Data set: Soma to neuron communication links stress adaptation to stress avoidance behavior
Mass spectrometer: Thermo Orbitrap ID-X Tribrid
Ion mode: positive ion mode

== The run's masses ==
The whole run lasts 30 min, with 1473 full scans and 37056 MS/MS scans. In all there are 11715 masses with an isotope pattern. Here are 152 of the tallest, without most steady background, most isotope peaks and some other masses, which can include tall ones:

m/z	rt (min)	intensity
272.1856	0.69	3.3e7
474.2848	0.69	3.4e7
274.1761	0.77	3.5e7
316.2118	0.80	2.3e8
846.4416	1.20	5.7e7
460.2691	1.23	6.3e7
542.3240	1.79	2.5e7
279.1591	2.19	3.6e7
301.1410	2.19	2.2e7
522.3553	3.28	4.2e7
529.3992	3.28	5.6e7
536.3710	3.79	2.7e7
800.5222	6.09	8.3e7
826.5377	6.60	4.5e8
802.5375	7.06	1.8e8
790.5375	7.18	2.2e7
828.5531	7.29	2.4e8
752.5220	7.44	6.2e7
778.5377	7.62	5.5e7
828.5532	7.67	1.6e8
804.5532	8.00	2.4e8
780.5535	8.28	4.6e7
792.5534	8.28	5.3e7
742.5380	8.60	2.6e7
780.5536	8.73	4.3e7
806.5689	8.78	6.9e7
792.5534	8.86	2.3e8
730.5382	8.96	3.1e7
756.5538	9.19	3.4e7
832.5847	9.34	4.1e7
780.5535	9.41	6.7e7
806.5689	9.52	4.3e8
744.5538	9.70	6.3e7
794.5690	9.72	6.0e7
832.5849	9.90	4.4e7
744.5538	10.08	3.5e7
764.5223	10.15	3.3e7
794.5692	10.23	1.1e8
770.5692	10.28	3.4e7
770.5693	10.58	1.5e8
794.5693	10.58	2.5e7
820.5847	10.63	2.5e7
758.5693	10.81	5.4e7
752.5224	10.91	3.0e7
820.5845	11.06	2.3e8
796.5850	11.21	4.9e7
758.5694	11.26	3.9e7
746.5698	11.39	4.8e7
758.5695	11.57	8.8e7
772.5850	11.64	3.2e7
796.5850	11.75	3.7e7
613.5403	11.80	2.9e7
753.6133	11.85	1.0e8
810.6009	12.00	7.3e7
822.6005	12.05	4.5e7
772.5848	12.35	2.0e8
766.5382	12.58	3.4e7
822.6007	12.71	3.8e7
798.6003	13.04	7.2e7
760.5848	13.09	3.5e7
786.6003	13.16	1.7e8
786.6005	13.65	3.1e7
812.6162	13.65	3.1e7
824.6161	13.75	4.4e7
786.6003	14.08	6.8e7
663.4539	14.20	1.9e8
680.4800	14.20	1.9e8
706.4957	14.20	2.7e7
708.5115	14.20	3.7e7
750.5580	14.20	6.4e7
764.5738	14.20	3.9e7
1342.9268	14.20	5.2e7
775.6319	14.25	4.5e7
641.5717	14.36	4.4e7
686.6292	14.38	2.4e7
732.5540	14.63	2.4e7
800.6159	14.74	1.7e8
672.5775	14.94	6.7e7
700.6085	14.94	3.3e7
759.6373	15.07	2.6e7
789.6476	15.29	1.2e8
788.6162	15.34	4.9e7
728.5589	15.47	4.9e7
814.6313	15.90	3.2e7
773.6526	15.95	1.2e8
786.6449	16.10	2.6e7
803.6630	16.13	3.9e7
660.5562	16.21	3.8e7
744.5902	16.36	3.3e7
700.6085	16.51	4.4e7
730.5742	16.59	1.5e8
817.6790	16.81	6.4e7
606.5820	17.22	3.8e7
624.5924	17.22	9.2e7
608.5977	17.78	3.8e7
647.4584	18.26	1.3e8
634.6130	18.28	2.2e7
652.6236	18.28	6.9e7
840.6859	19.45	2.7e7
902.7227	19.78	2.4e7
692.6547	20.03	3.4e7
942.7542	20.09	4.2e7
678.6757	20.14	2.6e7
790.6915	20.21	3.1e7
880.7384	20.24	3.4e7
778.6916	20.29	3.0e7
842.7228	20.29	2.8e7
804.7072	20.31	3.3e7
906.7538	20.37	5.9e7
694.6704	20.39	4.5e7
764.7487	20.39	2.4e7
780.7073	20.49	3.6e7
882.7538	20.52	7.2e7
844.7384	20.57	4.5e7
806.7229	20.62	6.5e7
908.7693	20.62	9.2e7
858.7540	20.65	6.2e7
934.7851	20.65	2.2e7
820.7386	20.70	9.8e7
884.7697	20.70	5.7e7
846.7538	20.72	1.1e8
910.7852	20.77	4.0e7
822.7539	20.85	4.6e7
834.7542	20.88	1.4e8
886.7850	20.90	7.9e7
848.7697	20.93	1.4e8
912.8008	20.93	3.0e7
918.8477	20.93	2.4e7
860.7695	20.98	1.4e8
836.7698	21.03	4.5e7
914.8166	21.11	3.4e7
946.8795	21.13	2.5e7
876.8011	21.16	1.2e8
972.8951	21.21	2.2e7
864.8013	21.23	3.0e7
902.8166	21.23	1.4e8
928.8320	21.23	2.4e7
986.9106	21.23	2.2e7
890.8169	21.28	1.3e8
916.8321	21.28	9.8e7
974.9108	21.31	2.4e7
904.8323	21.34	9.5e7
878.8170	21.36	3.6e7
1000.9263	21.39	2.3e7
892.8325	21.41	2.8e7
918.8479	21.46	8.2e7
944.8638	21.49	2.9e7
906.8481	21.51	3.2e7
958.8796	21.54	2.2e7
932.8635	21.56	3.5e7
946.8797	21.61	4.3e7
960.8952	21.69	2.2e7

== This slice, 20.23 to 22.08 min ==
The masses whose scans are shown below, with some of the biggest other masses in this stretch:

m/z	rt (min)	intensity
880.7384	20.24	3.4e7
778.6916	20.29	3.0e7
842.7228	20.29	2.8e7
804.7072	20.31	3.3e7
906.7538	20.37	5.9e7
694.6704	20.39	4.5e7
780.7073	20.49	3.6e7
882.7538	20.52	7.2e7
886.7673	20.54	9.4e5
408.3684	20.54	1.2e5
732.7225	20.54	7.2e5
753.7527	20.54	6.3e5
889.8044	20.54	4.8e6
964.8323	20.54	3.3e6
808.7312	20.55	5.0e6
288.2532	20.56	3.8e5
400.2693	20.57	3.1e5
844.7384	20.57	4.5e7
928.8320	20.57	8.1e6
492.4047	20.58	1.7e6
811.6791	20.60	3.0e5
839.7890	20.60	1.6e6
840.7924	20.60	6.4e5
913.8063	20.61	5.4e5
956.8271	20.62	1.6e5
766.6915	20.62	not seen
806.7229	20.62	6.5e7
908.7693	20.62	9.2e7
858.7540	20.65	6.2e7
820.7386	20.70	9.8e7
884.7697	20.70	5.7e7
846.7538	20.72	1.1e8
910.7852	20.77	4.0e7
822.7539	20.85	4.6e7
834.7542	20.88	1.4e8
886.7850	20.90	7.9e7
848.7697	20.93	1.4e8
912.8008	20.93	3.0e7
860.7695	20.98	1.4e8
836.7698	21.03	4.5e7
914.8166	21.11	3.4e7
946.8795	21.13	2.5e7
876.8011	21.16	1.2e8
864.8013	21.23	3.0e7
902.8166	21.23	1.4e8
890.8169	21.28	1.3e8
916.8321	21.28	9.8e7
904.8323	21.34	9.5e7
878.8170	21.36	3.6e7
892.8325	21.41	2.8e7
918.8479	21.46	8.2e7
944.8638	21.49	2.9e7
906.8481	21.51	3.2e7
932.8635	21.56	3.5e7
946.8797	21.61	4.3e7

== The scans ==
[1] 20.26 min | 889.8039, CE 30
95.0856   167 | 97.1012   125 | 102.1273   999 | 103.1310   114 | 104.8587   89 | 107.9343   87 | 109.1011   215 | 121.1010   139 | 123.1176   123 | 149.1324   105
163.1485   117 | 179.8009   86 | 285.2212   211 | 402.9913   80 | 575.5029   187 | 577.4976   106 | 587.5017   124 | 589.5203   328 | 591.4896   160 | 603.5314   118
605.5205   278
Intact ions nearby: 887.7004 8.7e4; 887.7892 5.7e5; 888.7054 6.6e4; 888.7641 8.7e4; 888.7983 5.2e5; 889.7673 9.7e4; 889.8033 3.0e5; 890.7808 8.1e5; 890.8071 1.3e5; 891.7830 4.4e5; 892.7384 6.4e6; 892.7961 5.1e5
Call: Composition C56H106NO6+; not identified further. The selected precursor is its M+1 isotope peak.

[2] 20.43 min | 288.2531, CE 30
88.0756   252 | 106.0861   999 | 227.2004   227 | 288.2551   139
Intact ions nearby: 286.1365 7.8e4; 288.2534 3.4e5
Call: [M+H]+ of C16H33NO3: Lauryl diethanolamide, CCCCCCCCCCCC(=O)N(CCO)CCO, or an isomer much like it. Likely class: Fatty Acyls.
Peaks: 288.2551 = C16H34NO3+ precursor | 227.2004 = C14H27O2+ loss of C2H7NO | 106.0861 = C4H12NO2+ | 88.0756 = C4H10NO+
Candidates for C16H33NO3 [M+H]+, with the chance of each: Lauryl diethanolamide, CCCCCCCCCCCC(=O)N(CCO)CCO 0.16 | not listed 0.84

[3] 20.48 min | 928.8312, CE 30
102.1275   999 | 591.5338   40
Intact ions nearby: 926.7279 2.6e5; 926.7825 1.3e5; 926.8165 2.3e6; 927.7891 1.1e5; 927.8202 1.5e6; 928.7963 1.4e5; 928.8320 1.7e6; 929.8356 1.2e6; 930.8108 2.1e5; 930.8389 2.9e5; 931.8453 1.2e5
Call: Tentative composition C59H110NO6+.
Peaks: 591.5338 = C38H71O4+

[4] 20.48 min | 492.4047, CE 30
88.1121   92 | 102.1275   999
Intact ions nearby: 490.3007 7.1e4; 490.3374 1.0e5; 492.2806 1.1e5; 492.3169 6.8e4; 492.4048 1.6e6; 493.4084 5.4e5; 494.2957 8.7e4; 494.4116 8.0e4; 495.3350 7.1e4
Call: Tentative composition C30H54NO4+.
Peaks: 102.1275 = C6H16N+ | 88.1121 = C5H14N+

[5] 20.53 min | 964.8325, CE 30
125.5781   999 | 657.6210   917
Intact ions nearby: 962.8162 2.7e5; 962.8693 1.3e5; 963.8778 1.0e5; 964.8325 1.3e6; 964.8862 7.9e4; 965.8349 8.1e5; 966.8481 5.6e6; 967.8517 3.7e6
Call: Tentative composition C62H110NO6+. This scan alone may not settle the call.

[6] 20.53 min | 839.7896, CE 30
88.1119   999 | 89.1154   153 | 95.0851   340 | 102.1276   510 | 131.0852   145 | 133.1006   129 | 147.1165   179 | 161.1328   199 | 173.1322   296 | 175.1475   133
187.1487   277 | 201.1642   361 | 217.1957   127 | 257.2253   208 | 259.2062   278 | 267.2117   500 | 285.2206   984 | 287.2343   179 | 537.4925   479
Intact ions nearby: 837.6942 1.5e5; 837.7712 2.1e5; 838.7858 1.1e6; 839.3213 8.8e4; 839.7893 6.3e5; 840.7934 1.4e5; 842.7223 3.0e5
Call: Tentative composition C52H104NO6+. The selected precursor is its M+1 isotope peak.

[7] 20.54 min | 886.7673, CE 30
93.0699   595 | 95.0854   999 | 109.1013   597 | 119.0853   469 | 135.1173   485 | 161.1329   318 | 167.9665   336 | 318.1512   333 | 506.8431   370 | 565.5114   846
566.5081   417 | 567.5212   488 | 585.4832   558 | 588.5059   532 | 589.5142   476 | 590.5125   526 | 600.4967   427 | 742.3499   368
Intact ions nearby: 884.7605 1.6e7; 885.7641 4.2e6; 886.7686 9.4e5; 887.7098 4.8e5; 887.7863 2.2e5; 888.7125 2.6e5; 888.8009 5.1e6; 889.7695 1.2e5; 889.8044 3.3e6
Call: Tentative composition C56H102NO6+. The selected precursor is its M+2 isotope peak.

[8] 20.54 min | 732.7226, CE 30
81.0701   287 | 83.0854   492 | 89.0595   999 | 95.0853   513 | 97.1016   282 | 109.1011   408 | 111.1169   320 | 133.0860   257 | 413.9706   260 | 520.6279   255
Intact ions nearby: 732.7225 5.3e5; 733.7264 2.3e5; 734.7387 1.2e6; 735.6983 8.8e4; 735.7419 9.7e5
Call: Tentative composition C48H94NO3+. This ion alone may not settle the call.
Peaks: 111.1169 = C8H15+ | 109.1011 = C8H13+ | 97.1016 = C7H13+ | 95.0853 = C7H11+ | 83.0854 = C6H11+ | 81.0701 = C6H9+

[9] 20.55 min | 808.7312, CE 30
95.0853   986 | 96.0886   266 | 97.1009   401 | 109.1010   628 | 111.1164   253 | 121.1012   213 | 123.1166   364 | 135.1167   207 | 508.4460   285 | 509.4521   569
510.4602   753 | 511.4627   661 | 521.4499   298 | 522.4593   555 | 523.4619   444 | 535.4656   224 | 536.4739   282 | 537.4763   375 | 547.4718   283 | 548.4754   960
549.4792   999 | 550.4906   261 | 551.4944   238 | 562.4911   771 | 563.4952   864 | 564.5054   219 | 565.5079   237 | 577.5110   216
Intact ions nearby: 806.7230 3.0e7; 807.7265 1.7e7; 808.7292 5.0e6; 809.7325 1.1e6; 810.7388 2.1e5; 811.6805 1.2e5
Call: Small ions: 135.1167 C10H15+, 123.1166 C9H15+, 121.1012 C9H13+, 111.1164 C8H15+, 109.1010 C8H13+, 97.1009 C7H13+, 95.0853 C7H11+. No formula scored well. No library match.

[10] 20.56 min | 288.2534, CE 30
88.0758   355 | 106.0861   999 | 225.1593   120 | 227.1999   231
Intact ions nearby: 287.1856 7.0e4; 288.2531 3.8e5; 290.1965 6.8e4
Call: [M+H]+ of C16H33NO3: Lauryl diethanolamide, CCCCCCCCCCCC(=O)N(CCO)CCO, or an isomer much like it.
Peaks: 227.1999 = C14H27O2+ loss of C2H7NO | 106.0861 = C4H12NO2+ | 88.0758 = C4H10NO+
Candidates for C16H33NO3 [M+H]+, with the chance of each: Lauryl diethanolamide, CCCCCCCCCCCC(=O)N(CCO)CCO 0.16 | not listed 0.84

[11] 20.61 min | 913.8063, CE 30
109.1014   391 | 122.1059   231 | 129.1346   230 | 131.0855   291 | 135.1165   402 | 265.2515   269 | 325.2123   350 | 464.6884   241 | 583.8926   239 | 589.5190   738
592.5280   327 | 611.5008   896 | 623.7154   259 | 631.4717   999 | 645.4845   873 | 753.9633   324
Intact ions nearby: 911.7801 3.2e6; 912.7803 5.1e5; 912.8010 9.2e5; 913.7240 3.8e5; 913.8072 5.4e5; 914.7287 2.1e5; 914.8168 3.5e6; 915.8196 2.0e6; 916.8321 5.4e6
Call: Tentative composition C58H106NO6+. The selected precursor is its M+1 isotope peak.

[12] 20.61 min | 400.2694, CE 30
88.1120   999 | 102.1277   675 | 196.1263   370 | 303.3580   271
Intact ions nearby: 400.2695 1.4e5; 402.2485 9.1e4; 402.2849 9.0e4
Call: Tentative composition C21H38NO6+. This scan alone may not settle the call.
Peaks: 102.1277 = C6H16N+ | 88.1120 = C5H14N+

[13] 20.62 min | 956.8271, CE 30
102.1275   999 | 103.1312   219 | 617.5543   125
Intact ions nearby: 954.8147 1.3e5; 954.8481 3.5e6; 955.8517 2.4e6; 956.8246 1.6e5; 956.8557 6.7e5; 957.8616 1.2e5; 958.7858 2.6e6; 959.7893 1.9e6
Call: Tentative composition C60H110NO7+. This ion alone may not settle the call. The spectrum may be mixed.
Peaks: 102.1275 = C6H16N+

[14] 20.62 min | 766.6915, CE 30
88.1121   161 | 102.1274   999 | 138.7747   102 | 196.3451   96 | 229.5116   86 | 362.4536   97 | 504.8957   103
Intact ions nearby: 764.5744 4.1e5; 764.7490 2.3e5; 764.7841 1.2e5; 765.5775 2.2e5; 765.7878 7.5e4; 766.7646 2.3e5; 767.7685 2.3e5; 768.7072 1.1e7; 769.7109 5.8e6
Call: Tentative composition C47H92NO6+.

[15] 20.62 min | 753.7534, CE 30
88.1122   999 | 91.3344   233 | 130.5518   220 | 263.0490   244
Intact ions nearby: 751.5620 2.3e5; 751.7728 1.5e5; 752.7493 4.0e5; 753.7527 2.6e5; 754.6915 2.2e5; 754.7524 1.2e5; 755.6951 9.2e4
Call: Tentative composition C48H98NO4+. The selected precursor is its M+1 isotope peak.

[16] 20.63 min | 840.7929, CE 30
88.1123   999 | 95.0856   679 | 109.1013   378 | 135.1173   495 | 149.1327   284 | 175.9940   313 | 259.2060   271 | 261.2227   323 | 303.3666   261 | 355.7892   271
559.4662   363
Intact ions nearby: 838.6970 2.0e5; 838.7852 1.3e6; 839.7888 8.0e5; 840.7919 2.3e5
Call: Tentative composition C52H104NO6+. The selected precursor is its M+2 isotope peak.

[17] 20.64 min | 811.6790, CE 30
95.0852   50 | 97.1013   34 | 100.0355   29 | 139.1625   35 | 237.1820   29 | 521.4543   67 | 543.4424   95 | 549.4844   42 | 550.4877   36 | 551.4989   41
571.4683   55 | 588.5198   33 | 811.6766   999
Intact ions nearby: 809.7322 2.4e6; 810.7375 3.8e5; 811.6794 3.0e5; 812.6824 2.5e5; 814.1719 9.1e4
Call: Tentative composition C50H92NaO6+. This scan alone may not settle the call.
Peaks: 811.6766 = C50H92NaO6+ precursor | 571.4683 = C35H64NaO4+ | 551.4989 = C33H68NaO4+ | 549.4844 = C33H66NaO4+ | 237.1820 = C13H26NaO2+ | 97.1013 = C7H13+ | 95.0852 = C7H11+

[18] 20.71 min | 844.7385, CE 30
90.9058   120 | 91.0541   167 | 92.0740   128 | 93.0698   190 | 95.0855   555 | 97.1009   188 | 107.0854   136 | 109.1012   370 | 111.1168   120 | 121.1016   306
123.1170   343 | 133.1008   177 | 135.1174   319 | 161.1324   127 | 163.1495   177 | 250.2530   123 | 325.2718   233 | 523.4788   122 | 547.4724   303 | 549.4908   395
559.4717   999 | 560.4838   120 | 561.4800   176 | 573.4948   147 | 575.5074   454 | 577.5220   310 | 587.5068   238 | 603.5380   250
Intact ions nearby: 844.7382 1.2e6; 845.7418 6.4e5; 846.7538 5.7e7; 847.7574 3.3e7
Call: Likely formula C53H94O6 ([M+NH4]+, ion C53H98NO6+). Likely class: Glycerolipids.
Peaks: 559.4717 = C36H63O4+ | 547.4724 = C35H63O4+ | 250.2530 = C17H32N+ | 161.1324 = C12H17+ | 135.1174 = C10H15+ | 133.1008 = C10H13+ | 123.1170 = C9H15+ | 121.1016 = C9H13+ | 111.1168 = C8H15+ | 109.1012 = C8H13+ | 107.0854 = C8H11+ | 97.1009 = C7H13+ | 95.0855 = C7H11+ | 93.0698 = C7H9+ | 91.0541 = C7H7+

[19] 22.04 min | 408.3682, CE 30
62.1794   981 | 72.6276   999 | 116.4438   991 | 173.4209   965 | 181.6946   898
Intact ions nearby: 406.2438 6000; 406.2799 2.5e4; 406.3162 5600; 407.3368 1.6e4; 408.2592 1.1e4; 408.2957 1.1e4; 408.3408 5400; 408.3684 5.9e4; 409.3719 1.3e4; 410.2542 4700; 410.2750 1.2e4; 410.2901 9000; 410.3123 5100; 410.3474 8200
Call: Tentative composition C22H50NO5+. This scan alone may not settle the call. Much of the strong signal is not assigned to this ion.

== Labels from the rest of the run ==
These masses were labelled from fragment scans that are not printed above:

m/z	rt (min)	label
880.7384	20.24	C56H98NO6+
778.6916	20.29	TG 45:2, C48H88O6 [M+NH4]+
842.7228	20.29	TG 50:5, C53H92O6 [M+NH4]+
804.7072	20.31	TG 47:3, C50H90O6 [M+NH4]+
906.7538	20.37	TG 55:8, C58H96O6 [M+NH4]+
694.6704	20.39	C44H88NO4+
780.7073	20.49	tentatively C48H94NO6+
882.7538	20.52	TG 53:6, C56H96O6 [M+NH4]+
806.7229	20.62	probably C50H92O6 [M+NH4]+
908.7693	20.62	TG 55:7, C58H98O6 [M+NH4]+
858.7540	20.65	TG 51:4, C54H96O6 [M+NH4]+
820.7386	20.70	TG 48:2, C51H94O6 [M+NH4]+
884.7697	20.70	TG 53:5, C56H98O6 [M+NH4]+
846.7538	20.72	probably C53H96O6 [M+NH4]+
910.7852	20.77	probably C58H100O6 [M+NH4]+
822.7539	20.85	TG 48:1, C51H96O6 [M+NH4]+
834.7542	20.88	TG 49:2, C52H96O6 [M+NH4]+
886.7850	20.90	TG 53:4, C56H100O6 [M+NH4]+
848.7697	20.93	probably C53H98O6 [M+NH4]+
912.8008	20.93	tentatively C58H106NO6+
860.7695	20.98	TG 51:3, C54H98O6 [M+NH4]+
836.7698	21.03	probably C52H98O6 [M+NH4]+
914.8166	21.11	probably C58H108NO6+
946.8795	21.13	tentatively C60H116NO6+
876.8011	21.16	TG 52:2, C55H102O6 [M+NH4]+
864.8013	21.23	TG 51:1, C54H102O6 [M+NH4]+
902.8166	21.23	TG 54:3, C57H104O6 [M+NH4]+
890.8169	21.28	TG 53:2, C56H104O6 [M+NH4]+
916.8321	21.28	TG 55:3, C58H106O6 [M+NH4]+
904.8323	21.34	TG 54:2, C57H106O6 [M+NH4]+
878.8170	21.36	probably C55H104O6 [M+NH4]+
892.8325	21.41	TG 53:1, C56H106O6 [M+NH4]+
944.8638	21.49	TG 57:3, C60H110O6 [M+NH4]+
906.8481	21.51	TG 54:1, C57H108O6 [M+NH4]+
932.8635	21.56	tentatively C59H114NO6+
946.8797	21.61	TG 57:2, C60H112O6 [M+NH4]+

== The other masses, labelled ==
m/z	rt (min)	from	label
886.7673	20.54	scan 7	perhaps an isotope peak of C56H102NO6+
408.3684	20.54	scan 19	tentatively C22H50NO5+ (the spectrum may be mixed)
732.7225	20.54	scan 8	tentatively C48H94NO3+
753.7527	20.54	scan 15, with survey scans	probably an isotope peak of 752.7490
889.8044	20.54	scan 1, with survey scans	probably an isotope peak of 888.8011
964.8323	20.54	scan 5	tentatively C62H110NO6+
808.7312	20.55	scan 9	no label
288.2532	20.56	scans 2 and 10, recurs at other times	Lauryl diethanolamide or an isomer, C16H33NO3 [M+H]+, usually a lab contaminant (perhaps background, or a peak's tail)
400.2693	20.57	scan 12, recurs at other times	tentatively C21H38NO6+ (perhaps background, or a peak's tail)
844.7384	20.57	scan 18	probably C53H94O6 [M+NH4]+
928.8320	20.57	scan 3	tentatively C59H110NO6+
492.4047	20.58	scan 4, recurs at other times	tentatively C30H54NO4+ (perhaps background, or a peak's tail)
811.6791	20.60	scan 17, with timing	probably [M+Na]+ of the molecule that gives 806.7229 (C50H92O6)
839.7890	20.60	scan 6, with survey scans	probably an isotope peak of 838.7852
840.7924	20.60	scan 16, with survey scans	probably an isotope peak of 838.7852
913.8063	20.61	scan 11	perhaps an isotope peak of C58H106NO6+
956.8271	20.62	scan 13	tentatively C60H110NO7+ (the spectrum may be mixed)
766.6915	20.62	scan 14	tentatively C47H92NO6+ (not in the survey scan, so doubtful)
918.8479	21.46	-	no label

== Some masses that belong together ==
- At 20.62 min, 2 masses probably come from one molecule, C50H92O6: 806.7229 [M+NH4]+ and 811.6791 [M+Na]+.